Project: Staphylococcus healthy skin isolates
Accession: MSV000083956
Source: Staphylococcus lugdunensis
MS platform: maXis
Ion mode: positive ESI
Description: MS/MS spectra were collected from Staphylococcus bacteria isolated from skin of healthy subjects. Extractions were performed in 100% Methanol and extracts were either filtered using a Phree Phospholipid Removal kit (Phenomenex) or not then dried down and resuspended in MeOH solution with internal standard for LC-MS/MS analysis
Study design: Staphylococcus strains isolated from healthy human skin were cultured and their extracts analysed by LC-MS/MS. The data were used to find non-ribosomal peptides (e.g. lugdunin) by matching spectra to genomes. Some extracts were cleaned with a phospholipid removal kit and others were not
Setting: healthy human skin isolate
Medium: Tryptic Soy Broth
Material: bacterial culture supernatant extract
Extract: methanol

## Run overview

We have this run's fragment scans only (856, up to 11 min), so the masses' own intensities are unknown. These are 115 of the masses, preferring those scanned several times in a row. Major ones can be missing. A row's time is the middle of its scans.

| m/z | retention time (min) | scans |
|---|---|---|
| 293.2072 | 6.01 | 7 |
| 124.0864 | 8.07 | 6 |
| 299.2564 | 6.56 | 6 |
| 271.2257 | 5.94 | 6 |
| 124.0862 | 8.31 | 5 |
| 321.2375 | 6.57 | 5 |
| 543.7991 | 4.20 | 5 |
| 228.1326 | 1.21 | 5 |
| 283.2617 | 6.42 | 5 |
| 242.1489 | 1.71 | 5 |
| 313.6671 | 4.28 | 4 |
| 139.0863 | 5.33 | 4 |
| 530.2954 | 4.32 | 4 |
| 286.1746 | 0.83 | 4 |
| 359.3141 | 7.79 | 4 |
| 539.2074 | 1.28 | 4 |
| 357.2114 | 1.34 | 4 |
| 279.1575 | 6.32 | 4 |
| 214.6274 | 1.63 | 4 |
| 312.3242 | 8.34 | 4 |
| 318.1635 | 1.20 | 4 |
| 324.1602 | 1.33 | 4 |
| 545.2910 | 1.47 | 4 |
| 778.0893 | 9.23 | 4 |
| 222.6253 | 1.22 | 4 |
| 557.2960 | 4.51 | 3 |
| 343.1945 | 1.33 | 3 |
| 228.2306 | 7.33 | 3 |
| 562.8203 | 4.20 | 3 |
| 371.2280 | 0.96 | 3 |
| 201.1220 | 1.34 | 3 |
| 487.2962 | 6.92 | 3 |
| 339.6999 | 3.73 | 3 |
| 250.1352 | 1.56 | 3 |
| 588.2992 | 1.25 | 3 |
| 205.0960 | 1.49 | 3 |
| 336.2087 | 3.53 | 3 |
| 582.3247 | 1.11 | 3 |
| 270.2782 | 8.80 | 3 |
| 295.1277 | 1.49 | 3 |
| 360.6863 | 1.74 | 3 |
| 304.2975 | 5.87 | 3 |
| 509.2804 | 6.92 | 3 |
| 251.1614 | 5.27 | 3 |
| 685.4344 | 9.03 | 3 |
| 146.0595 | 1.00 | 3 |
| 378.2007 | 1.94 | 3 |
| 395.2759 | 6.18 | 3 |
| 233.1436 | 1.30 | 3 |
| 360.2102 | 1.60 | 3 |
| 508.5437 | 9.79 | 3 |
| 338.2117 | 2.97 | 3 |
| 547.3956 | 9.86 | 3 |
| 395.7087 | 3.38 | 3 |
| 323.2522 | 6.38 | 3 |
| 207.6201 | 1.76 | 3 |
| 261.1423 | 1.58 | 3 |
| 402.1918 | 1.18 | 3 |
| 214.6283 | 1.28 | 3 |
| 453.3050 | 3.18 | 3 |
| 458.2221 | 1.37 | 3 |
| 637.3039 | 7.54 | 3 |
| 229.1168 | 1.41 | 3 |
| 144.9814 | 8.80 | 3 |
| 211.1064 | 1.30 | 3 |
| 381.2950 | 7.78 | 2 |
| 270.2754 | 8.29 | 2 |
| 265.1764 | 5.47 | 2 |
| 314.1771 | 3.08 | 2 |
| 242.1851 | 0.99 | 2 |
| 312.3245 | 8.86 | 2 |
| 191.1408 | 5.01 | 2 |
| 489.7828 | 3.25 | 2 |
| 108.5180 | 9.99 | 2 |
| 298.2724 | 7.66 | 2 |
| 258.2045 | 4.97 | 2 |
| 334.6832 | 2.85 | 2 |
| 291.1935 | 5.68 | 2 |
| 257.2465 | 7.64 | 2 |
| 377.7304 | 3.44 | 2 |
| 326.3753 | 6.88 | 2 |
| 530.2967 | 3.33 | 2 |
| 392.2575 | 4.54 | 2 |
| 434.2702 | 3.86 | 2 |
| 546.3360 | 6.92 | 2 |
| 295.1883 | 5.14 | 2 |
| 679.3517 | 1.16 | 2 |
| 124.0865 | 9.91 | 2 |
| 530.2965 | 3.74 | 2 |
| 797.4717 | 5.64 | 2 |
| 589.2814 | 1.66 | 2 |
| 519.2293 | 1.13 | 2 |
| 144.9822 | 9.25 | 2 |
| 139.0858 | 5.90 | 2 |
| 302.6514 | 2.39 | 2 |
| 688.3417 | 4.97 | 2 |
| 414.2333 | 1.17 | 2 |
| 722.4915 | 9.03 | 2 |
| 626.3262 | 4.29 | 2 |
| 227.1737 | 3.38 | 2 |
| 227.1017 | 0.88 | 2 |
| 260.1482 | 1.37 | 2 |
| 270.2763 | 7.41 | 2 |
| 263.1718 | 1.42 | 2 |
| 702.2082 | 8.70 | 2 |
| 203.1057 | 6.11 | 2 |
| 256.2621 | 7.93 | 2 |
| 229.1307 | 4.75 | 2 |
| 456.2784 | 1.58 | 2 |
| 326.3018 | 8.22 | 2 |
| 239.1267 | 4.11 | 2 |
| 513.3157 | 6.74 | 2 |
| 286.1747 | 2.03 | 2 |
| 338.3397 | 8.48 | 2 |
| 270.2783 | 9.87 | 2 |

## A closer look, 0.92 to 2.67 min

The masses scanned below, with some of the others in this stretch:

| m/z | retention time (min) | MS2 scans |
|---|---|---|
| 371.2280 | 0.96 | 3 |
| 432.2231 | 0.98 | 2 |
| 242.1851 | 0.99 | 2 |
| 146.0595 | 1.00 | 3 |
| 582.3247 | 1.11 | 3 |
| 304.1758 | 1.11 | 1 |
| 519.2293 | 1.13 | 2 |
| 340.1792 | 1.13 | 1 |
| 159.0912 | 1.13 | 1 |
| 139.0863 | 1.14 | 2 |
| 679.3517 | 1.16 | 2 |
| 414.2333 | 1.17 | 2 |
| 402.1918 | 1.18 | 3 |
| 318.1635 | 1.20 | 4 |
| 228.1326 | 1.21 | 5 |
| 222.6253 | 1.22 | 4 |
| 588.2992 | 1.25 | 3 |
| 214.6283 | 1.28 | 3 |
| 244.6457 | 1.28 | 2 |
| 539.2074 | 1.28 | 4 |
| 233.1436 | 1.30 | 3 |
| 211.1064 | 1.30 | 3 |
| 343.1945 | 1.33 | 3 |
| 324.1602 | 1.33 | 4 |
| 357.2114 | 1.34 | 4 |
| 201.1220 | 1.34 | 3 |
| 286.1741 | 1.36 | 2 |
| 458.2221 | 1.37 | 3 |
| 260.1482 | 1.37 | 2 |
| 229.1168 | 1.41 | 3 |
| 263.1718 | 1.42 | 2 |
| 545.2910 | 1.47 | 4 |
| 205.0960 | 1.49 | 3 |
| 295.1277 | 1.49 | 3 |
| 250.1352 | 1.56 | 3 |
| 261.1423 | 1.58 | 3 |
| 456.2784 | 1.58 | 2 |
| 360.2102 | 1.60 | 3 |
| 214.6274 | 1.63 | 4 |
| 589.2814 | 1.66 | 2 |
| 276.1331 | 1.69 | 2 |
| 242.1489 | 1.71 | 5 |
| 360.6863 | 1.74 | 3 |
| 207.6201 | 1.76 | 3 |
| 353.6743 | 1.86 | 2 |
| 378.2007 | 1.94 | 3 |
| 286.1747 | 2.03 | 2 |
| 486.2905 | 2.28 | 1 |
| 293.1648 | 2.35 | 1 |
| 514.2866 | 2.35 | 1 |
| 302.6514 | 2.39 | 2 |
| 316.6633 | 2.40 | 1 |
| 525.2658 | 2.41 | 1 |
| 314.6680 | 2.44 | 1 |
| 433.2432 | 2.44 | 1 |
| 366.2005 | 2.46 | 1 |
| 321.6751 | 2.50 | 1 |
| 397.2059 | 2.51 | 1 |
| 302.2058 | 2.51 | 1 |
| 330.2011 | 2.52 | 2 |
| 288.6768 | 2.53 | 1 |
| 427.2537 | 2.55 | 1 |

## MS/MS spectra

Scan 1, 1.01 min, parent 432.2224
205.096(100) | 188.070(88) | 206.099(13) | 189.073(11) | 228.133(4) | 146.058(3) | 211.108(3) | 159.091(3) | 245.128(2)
Tentatively CC(C)CC(NC(=O)C(N)CC(N)=O)C(=O)NC(Cc1c[nH]c2ccccc12)C(=O)O or a related isomer (C21H29N5O5, [M+H]+). Estimated probability 0.52. Class: Polypeptides.
Structure candidates for C21H29N5O5 [M+H]+, most likely first:
CC(C)CC(NC(=O)C(N)CC(N)=O)C(=O)NC(Cc1c[nH]c2ccccc12)C(=O)O (0.23)
CCC(C)C(NC(=O)C(N)CC(N)=O)C(=O)NC(Cc1c[nH]c2ccccc12)C(=O)O (0.07)
none of these (0.70)
Peak assignments:
m/z 205.096 C11H13N2O2+
m/z 188.070 C11H10NO2+

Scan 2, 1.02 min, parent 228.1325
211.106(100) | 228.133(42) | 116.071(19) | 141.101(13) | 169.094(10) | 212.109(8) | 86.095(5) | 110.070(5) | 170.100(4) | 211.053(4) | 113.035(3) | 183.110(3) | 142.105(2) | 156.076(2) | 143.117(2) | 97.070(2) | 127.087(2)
C10H18N3O3+; most likely C10H17N3O3 as [M+H]+. No structure assigned. Estimated probability 0.85.
Structure candidates for C10H17N3O3 [M+H]+, most likely first:
Cordycedipeptide A, CCC(C)C1NC(=O)C(CC(N)=O)NC1=O (0.34)
CC(C)CC1NC(=O)C(CC(N)=O)NC1=O (0.12)
none of these (0.54)
Peak assignments:
m/z 228.133 precursor
m/z 211.106 C10H15N2O3+ (NH3 lost)
m/z 141.101 C7H13N2O+ (C3H5NO2 lost)
m/z 116.071 C5H10NO2+
m/z 110.070 C5H8N3+
m/z 86.095 C5H12N+

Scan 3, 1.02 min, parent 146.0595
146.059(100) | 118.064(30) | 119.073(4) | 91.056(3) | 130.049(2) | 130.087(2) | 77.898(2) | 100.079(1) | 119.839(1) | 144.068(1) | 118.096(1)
Ion formula C9H8NO+; adduct and structure open. Estimated probability 0.97. Class: Indoles and derivatives. This scan alone may not settle the call.
Peak assignments:
m/z 146.059 precursor
m/z 118.064 C8H8N+ (CO lost)

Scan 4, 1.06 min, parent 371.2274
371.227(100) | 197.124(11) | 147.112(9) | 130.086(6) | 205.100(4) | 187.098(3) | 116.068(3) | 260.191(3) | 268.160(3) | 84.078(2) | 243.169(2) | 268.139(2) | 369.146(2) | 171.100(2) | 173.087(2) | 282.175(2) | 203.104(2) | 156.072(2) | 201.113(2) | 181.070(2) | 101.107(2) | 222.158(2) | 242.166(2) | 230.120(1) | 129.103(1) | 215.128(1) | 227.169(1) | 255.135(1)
Tentative composition C17H31N4O5+. This scan alone may not settle the call. Estimated probability 0.73.
Peak assignments:
m/z 371.227 precursor
m/z 255.135 C12H19N2O4+
m/z 243.169 C12H23N2O3+
m/z 242.166 C15H20N3+
m/z 230.120 C14H16NO2+
m/z 222.158 C12H20N3O+
m/z 215.128 C11H19O4+
m/z 197.124 C5H17N4O4+
m/z 181.070 C7H9N4O2+
m/z 171.100 C9H15O3+
m/z 147.112 C6H15N2O2+
m/z 130.086 C6H12NO2+
m/z 129.103 C6H13N2O+
m/z 101.107 C5H13N2+

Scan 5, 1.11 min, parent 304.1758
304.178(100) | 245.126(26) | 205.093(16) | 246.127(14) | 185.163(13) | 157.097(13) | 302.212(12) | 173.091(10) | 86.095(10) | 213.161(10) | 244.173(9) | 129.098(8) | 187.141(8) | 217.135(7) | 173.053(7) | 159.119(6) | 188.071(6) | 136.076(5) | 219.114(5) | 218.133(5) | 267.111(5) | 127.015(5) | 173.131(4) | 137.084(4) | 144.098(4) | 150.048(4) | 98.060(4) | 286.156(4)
Tentatively N=C(N)NCCCC1NC(=O)C(Cc2ccccc2)NC1=O or a related isomer (C15H21N5O2, [M+H]+). Estimated probability 0.70. Class: Carboxylic acids and derivatives. This scan alone may not settle the call.
Peak assignments:
m/z 304.178 precursor
m/z 245.126 C14H17N2O2+ (CH5N3 lost)
m/z 219.114 C12H15N2O2+ (C3H7N3 lost)
m/z 217.135 C13H17N2O+ (C2H5N3O lost)
m/z 188.071 C11H10NO2+
m/z 157.097 C7H13N2O2+
m/z 136.076 C8H10NO+
m/z 98.060 C5H8NO+
m/z 86.095 C5H12N+

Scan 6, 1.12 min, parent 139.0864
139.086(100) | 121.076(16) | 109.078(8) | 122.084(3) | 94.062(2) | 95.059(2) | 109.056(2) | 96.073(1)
C7H11N2O+; most likely C7H10N2O as [M+H]+. No structure assigned. Estimated probability 0.89.
Structure candidates for C7H10N2O [M+H]+, most likely first:
2-(3-methylpyrazin-2-yl)ethanol, Cc1nccnc1CCO (0.25)
2-(6-methylpyrazin-2-yl)ethanol, Cc1cncc(CCO)n1 (0.21)
2-(5-methylpyrazin-2-yl)ethanol, Cc1cnc(CCO)cn1 (0.05)
3-(2-methyl-1H-imidazol-5-yl)prop-2-en-1-ol, Cc1ncc(C=CCO)[nH]1 (0.03)
none of these (0.46)
Peak assignments:
m/z 139.086 precursor
m/z 121.076 C7H9N2+ (H2O lost)
m/z 95.059 C5H7N2+ (C2H4O lost)

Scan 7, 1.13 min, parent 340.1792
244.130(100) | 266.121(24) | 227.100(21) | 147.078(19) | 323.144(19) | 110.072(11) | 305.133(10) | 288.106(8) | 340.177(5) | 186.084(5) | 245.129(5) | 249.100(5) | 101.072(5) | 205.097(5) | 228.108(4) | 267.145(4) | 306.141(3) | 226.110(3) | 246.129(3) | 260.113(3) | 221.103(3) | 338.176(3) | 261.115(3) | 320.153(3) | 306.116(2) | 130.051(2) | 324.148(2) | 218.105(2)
Tentatively Alogliptin, Cn1c(=O)cc(N2CCCC(N)C2)n(Cc2ccccc2C#N)c1=O or a related isomer (C18H21N5O2, [M+H]+). This scan alone may not settle the call. Estimated probability 0.51.
Structure candidates for C18H21N5O2 [M+H]+, most likely first:
Alogliptin, Cn1c(=O)cc(N2CCCC(N)C2)n(Cc2ccccc2C#N)c1=O (0.26)
none of these (0.74)
Peak assignments:
m/z 340.177 precursor
m/z 249.100 C16H13N2O+ (C2H9N3O lost)
m/z 245.129 C14H17N2O2+ (C4H5N3 lost)
m/z 205.097 C11H13N2O2+
m/z 101.072 C4H9N2O+

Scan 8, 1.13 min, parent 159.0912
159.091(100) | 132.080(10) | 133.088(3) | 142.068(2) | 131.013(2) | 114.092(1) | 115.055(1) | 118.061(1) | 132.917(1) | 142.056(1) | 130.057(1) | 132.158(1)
Tentatively 1,5-Naphthalenediamine, Nc1cccc2c(N)cccc12 (C10H10N2, [M+H]+). Estimated probability 0.61.
Structure candidates for C10H10N2 [M+H]+, most likely first:
1,5-Naphthalenediamine, Nc1cccc2c(N)cccc12 (0.61)
naphthalene-2,7-diamine, Nc1ccc2ccc(N)cc2c1 (0.13)
4-(4-aminophenyl)but-3-enenitrile, N#CCC=Cc1ccc(N)cc1 (0.06)
none of these (0.20)
Peak assignments:
m/z 159.091 precursor
m/z 132.080 C9H10N+ (HCN lost)
m/z 115.055 C9H7+ (CH4N2 lost)

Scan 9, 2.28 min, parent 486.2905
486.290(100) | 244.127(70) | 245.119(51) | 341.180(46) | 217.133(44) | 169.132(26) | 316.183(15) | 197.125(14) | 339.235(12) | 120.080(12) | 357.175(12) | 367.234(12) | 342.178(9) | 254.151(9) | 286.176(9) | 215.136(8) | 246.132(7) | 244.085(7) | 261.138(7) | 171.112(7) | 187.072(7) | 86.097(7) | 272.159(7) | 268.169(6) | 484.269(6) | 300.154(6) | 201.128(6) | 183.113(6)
Tentative composition C22H40N5O7+. This scan alone may not settle the call. Estimated probability 0.74.
Peak assignments:
m/z 486.290 precursor
m/z 367.234 C18H31N4O4+
m/z 357.175 C15H25N4O6+
m/z 341.180 C15H25N4O5+
m/z 286.176 C13H24N3O4+
m/z 261.138 C18H17N2+
m/z 245.119 C15H17O3+
m/z 217.133 C13H17N2O+
m/z 201.128 C14H17O+
m/z 197.125 C5H17N4O4+
m/z 187.072 C7H11N2O4+
m/z 183.113 C9H15N2O2+
m/z 171.112 C8H15N2O2+
m/z 169.132 C9H17N2O+
m/z 120.080 C8H10N+
m/z 86.097 C5H12N+

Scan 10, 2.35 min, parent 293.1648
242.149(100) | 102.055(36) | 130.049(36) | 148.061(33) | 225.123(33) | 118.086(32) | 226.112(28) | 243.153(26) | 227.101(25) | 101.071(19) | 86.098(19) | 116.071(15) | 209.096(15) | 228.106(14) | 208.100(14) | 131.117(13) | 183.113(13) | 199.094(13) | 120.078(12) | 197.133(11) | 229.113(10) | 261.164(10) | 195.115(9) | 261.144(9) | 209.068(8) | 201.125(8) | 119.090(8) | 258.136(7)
Low-mass fragments fit 118.086 C5H12NO2+, 116.071 C5H10NO2+, 102.055 C4H8NO2+, 101.071 C4H9N2O+, 86.098 C5H12N+. Commonly read as 86.098 (leucine or isoleucine immonium), though other structures fit.

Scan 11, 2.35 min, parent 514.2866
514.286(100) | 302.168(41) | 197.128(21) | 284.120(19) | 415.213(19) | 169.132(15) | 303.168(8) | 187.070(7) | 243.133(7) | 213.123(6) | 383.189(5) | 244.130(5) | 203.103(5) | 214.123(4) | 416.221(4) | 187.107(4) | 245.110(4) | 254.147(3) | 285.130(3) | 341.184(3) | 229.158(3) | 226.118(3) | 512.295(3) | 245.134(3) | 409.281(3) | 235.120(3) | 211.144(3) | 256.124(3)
Tentative composition C23H40N5O8+. Estimated probability 0.69.
Peak assignments:
m/z 514.286 precursor
m/z 416.221 C22H30N3O5+
m/z 415.213 C18H31N4O7+ (C5H9NO lost)
m/z 409.281 C21H37N4O4+
m/z 383.189 C17H27N4O6+
m/z 256.124 C6H18N5O6+
m/z 245.134 C19H17+
m/z 244.130 C10H18N3O4+
m/z 243.133 C11H19N2O4+
m/z 229.158 C16H21O+
m/z 226.118 C10H16N3O3+
m/z 214.123 C14H16NO+
m/z 213.123 C10H17N2O3+
m/z 211.144 C11H19N2O2+
m/z 203.103 C8H15N2O4+
m/z 197.128 C10H17N2O2+
m/z 187.107 C8H15N2O3+
m/z 187.070 C7H11N2O4+

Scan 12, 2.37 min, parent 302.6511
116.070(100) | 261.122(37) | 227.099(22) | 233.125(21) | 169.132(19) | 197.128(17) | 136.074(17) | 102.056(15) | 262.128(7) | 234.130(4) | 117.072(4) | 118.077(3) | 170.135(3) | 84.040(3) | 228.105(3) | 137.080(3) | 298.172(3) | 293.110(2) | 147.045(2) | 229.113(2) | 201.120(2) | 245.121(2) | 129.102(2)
Low-mass fragments fit 102.056 C4H8NO2+.

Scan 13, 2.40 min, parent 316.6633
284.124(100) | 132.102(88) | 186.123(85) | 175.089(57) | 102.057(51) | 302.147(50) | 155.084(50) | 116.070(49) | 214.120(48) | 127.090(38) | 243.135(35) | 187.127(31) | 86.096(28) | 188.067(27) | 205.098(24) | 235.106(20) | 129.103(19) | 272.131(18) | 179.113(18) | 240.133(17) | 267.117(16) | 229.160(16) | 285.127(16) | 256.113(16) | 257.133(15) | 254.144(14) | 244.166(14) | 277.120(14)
Low-mass fragments fit 116.070 C5H10NO2+, 86.096 C5H12N+. Commonly read as 86.096 (leucine or isoleucine immonium), though other structures fit.

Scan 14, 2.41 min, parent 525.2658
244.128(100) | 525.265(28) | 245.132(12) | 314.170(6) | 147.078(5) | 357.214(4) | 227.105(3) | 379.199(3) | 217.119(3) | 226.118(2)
C23H37N6O8+; most likely C23H36N6O8 as [M+H]+. No structure assigned. Estimated probability 0.87. Class: Polypeptides.
Structure candidates for C23H36N6O8 [M+H]+, most likely first:
CC(C)CC(NC(=O)CNC(=O)C1CCC(=O)N1)C(=O)N1CCCC1C(=O)NC(CCC(N)=O)C(=O)O (in silico) (0.06)
CCC(C)C(NC(=O)CNC(=O)C1CCC(=O)N1)C(=O)N1CCCC1C(=O)NC(CCC(N)=O)C(=O)O (in silico) (0.04)
none of these (0.90)
Peak assignments:
m/z 525.265 precursor
m/z 314.170 C14H24N3O5+
m/z 244.128 C10H18N3O4+

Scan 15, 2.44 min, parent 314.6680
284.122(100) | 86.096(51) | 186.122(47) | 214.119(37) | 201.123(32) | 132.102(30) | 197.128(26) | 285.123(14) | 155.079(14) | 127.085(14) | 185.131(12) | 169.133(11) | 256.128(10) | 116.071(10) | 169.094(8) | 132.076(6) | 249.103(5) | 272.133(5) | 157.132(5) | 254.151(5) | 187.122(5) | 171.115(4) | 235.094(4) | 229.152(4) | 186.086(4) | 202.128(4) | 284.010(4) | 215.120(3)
Low-mass fragments fit 86.096 C5H12N+. Commonly read as 86.096 (leucine or isoleucine immonium), though other structures fit.

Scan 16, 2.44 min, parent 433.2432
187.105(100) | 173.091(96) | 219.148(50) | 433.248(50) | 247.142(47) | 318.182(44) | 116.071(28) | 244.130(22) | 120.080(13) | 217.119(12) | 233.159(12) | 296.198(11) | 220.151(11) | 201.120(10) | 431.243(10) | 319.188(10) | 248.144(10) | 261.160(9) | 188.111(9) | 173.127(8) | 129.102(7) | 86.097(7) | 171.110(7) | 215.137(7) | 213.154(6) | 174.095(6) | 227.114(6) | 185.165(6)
Tentatively CC(NC(=O)C(NC(=O)C(N)Cc1ccccc1)C(C)C)C(=O)N1CCCC1C(=O)O or a related isomer (C22H32N4O5, [M+H]+). Estimated probability 0.50.
Structure candidates for C22H32N4O5 [M+H]+, most likely first:
CC(NC(=O)C(NC(=O)C(N)Cc1ccccc1)C(C)C)C(=O)N1CCCC1C(=O)O (0.38)
none of these (0.62)
Peak assignments:
m/z 318.182 C17H24N3O3+
m/z 261.160 C15H21N2O2+
m/z 233.159 C9H21N4O3+
m/z 227.114 C9H15N4O3+
m/z 219.148 C13H19N2O+
m/z 217.119 C9H17N2O4+
m/z 215.137 C10H19N2O3+
m/z 187.105 C8H15N2O3+
m/z 185.165 C10H21N2O+
m/z 173.127 C8H17N2O2+
m/z 173.091 C7H13N2O3+
m/z 129.102 C6H13N2O+
m/z 120.080 C8H10N+
m/z 116.071 C5H10NO2+
m/z 86.097 C5H12N+

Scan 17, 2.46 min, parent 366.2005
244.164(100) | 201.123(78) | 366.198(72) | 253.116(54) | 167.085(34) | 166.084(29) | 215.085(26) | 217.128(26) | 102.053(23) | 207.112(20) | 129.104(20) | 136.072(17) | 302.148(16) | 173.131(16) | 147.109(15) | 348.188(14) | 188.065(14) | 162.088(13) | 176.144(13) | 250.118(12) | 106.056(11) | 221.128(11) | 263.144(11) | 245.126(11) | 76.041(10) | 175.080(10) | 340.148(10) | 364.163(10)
Tentative composition C18H28N3O5+. Estimated probability 0.57.
Structure candidates for C18H27N3O5 [M+H]+, most likely first:
Leu-Ser-Phe, CC(C)CC(N)C(=O)NC(CO)C(=O)NC(Cc1ccccc1)C(=O)O (0.14)
Ser-Leu-Phe, CC(C)CC(NC(=O)C(N)CO)C(=O)NC(Cc1ccccc1)C(=O)O (0.08)
Val-Thr-Phe, CC(C)C(N)C(=O)NC(C(=O)NC(Cc1ccccc1)C(=O)O)C(C)O (0.06)
CC(C)CC(NC(=O)C(O)CN)C(=O)NC(Cc1ccccc1)C(=O)O (0.03)
none of these (0.69)
Peak assignments:
m/z 366.198 precursor
m/z 348.188 C18H26N3O4+ (H2O lost)
m/z 302.148 C16H20N3O3+
m/z 253.116 C12H17N2O4+
m/z 250.118 C12H16N3O3+
m/z 244.164 C11H22N3O3+
m/z 221.128 C12H17N2O2+
m/z 207.112 C11H15N2O2+
m/z 201.123 C9H17N2O3+
m/z 188.065 C6H10N3O4+
m/z 176.144 C12H18N+
m/z 173.131 C13H17+
m/z 167.085 C13H11+
m/z 162.088 C5H12N3O3+
m/z 136.072 C3H10N3O3+
m/z 129.104 C6H13N2O+
m/z 76.041 C2H6NO2+

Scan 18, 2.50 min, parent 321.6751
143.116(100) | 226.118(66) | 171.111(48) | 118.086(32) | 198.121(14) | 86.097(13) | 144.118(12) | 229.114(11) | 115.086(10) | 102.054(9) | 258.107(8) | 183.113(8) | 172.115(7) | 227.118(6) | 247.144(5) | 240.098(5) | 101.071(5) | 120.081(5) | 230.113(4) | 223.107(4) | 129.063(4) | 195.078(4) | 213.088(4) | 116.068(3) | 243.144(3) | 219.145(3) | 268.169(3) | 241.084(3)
Low-mass fragments fit 118.086 C5H12NO2+, 115.086 C5H11N2O+, 102.054 C4H8NO2+, 86.097 C5H12N+.

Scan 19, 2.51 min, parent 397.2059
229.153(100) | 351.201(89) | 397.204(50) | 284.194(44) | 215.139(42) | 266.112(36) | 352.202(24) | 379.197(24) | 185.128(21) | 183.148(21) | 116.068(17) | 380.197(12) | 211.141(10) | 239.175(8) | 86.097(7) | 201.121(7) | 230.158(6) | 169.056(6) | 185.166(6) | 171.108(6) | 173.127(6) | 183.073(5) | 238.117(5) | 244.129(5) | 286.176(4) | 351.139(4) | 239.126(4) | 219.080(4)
C18H29N4O6+; most likely C18H28N4O6 as [M+H]+. No structure assigned. Estimated probability 0.86.
Structure candidates for C18H28N4O6 [M+H]+, most likely first:
CCC(C)C(NC(=O)C1CCCN1C(=O)CNC(=O)C1CCC(=O)N1)C(=O)O (in silico) (0.06)
CC(C)CC(NC(=O)C1CCCN1C(=O)CNC(=O)C1CCC(=O)N1)C(=O)O (in silico) (0.04)
none of these (0.90)
Peak assignments:
m/z 397.204 precursor
m/z 379.197 C18H27N4O5+ (H2O lost)
m/z 351.201 C17H27N4O4+ (CH2O2 lost)
m/z 286.176 C13H24N3O4+
m/z 284.194 C14H26N3O3+
m/z 266.112 C12H16N3O4+
m/z 244.129 C10H18N3O4+
m/z 239.175 C13H23N2O2+
m/z 238.117 C11H16N3O3+
m/z 229.153 C11H21N2O3+
m/z 219.080 C16H11O+
m/z 215.139 C10H19N2O3+
m/z 201.121 C9H17N2O3+
m/z 185.166 C10H21N2O+
m/z 185.128 C9H17N2O2+
m/z 183.148 C10H19N2O+
m/z 173.127 C8H17N2O2+
m/z 86.097 C5H12N+

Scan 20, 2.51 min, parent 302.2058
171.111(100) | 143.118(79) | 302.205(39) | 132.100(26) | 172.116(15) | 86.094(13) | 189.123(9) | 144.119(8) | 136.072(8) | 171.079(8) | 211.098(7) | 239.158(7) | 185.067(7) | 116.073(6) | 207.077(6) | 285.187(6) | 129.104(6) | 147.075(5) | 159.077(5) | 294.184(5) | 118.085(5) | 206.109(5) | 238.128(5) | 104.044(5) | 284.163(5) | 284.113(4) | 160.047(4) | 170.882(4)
C14H28N3O4+; most likely C14H27N3O4 as [M+H]+. No structure assigned. This scan alone may not settle the call. Estimated probability 0.92.
Structure candidates for C14H27N3O4 [M+H]+, most likely first:
Gly-Leu-Ile, CCC(C)C(NC(=O)C(CC(C)C)NC(=O)CN)C(=O)O (0.06)
Gly-Leu-Leu, CC(C)CC(NC(=O)C(CC(C)C)NC(=O)CN)C(=O)O (0.05)
CC(C)CC(N)C(=O)NCC(=O)NC(CC(C)C)C(=O)O (0.04)
Gly-Ile-Leu, CCC(C)C(NC(=O)CN)C(=O)NC(CC(C)C)C(=O)O (0.04)
Gly-Ile-Ile, CCC(C)C(NC(=O)C(NC(=O)CN)C(C)CC)C(=O)O (0.04)
none of these (0.77)
Peak assignments:
m/z 302.205 precursor
m/z 189.123 C8H17N2O3+
m/z 171.111 C8H15N2O2+
m/z 159.077 C6H11N2O3+
m/z 147.075 C5H11N2O3+
m/z 143.118 C7H15N2O+
m/z 136.072 C3H10N3O3+
m/z 132.100 C6H14NO2+
m/z 118.085 C5H12NO2+

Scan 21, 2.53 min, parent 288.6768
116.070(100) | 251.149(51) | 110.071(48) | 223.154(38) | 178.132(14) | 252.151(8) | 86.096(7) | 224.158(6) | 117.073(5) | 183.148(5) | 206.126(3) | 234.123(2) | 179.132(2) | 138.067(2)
Low-mass fragments fit 86.096 C5H12N+.

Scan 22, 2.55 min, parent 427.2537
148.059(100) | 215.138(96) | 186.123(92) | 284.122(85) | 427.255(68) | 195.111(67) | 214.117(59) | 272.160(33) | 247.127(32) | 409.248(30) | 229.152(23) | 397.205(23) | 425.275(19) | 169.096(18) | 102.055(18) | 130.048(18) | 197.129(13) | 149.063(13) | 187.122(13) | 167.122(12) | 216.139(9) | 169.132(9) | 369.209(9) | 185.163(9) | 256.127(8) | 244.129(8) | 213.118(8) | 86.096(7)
Tentative composition C20H35N4O6+. Estimated probability 0.80.
Peak assignments:
m/z 427.255 precursor
m/z 409.248 C20H33N4O5+ (H2O lost)
m/z 397.205 C18H29N4O6+ (C2H6 lost)
m/z 369.209 C17H29N4O5+ (C3H6O lost)
m/z 284.122 C12H18N3O5+
m/z 272.160 C12H22N3O4+
m/z 256.127 C11H18N3O4+
m/z 247.127 C10H19N2O5+
m/z 244.129 C10H18N3O4+
m/z 229.152 C11H21N2O3+
m/z 215.138 C10H19N2O3+
m/z 214.117 C9H16N3O3+
m/z 213.118 C5H17N4O5+
m/z 197.129 C10H17N2O2+
m/z 187.122 C12H15N2+
m/z 186.123 C8H16N3O2+
m/z 185.163 C10H21N2O+
m/z 169.132 C9H17N2O+
m/z 169.096 C8H13N2O2+
m/z 148.059 C5H10NO4+
m/z 102.055 C4H8NO2+
m/z 86.096 C5H12N+

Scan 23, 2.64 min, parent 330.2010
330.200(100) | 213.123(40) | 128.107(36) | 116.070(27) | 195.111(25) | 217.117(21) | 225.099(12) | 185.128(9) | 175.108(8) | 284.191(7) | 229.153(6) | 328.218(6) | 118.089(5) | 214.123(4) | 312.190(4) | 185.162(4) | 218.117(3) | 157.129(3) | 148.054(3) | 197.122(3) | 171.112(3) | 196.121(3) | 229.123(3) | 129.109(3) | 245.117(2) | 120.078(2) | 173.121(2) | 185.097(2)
Tentative composition C15H28N3O5+. Estimated probability 0.77.
Peak assignments:
m/z 330.200 precursor
m/z 312.190 C15H26N3O4+ (H2O lost)
m/z 229.153 C11H21N2O3+
m/z 218.117 C13H16NO2+
m/z 217.117 C9H17N2O4+
m/z 214.123 C14H16NO+
m/z 213.123 C10H17N2O3+
m/z 195.111 C10H15N2O2+
m/z 185.128 C9H17N2O2+
m/z 185.097 C13H13O+
m/z 175.108 C7H15N2O3+
m/z 171.112 C8H15N2O2+
m/z 128.107 C7H14NO+
m/z 120.078 C3H10N3O2+
m/z 116.070 C5H10NO2+

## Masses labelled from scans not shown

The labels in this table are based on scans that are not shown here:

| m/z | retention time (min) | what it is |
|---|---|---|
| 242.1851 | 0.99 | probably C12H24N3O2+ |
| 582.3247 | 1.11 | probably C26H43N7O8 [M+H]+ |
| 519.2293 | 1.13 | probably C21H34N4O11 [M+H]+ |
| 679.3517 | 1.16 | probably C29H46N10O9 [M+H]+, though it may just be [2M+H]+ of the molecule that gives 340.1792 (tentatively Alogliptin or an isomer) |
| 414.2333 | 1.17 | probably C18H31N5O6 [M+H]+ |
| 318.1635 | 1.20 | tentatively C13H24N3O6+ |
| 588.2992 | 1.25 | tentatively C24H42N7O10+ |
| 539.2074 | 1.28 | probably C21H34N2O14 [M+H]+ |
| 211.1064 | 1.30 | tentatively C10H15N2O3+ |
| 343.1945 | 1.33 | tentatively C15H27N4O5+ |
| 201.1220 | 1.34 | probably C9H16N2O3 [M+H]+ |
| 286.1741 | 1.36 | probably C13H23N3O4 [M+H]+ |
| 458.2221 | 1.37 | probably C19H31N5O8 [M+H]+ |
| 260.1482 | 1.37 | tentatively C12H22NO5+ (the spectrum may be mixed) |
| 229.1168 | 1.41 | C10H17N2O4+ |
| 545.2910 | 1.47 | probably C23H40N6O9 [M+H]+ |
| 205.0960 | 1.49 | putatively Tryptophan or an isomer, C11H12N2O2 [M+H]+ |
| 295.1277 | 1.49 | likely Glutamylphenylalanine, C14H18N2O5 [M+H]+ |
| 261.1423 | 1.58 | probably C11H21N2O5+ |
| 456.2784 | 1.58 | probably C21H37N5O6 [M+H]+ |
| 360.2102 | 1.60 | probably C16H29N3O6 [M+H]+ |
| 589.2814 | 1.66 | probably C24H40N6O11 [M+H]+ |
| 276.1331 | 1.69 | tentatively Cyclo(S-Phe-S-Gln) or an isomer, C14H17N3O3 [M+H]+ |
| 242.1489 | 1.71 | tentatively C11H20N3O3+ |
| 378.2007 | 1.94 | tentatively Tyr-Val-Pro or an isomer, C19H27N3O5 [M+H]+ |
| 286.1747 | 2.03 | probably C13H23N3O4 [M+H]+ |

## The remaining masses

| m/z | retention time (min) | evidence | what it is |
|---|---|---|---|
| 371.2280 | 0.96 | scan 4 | tentatively C17H31N4O5+ |
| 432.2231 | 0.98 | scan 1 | tentatively CC(C)CC(NC(=O)C(N)CC(N)=O)C(=O)NC(Cc1c[nH]c2ccccc12)C(=O)O or an isomer, C21H29N5O5 [M+H]+ |
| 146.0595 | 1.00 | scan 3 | probably C9H8NO+ |
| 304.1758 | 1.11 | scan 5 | tentatively N=C(N)NCCCC1NC(=O)C(Cc2ccccc2)NC1=O or an isomer, C15H21N5O2 [M+H]+ |
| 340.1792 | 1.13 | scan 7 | tentatively Alogliptin or an isomer, C18H21N5O2 [M+H]+ |
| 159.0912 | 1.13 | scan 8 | tentatively 1,5-Naphthalenediamine, C10H10N2 [M+H]+, usually a lab contaminant |
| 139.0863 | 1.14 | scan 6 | probably C7H10N2O [M+H]+ |
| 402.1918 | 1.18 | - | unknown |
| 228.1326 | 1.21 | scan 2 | probably C10H17N3O3 [M+H]+ |
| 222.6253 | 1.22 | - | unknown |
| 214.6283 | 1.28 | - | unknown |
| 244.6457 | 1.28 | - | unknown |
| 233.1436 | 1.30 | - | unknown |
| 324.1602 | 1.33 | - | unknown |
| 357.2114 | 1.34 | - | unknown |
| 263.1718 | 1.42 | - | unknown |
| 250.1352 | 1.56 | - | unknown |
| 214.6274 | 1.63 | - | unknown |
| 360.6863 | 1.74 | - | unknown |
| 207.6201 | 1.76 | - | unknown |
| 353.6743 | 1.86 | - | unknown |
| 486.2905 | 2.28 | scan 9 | tentatively C22H40N5O7+ |
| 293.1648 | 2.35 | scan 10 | unknown |
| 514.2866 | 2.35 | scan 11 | tentatively C23H40N5O8+ |
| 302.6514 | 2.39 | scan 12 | unknown |
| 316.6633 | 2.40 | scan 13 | unknown |
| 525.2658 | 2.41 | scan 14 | probably C23H36N6O8 [M+H]+ |
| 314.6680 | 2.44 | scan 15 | unknown |
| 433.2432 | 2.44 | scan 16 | tentatively CC(NC(=O)C(NC(=O)C(N)Cc1ccccc1)C(C)C)C(=O)N1CCCC1C(=O)O or an isomer, C22H32N4O5 [M+H]+ |
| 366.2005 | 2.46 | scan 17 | tentatively C18H28N3O5+ |
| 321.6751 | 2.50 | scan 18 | unknown |
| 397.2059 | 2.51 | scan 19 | probably C18H28N4O6 [M+H]+ |
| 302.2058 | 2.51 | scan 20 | probably C14H27N3O4 [M+H]+ |
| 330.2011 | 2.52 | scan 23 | tentatively C15H28N3O5+ |
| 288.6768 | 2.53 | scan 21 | unknown |
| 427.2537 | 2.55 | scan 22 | tentatively C20H35N4O6+ |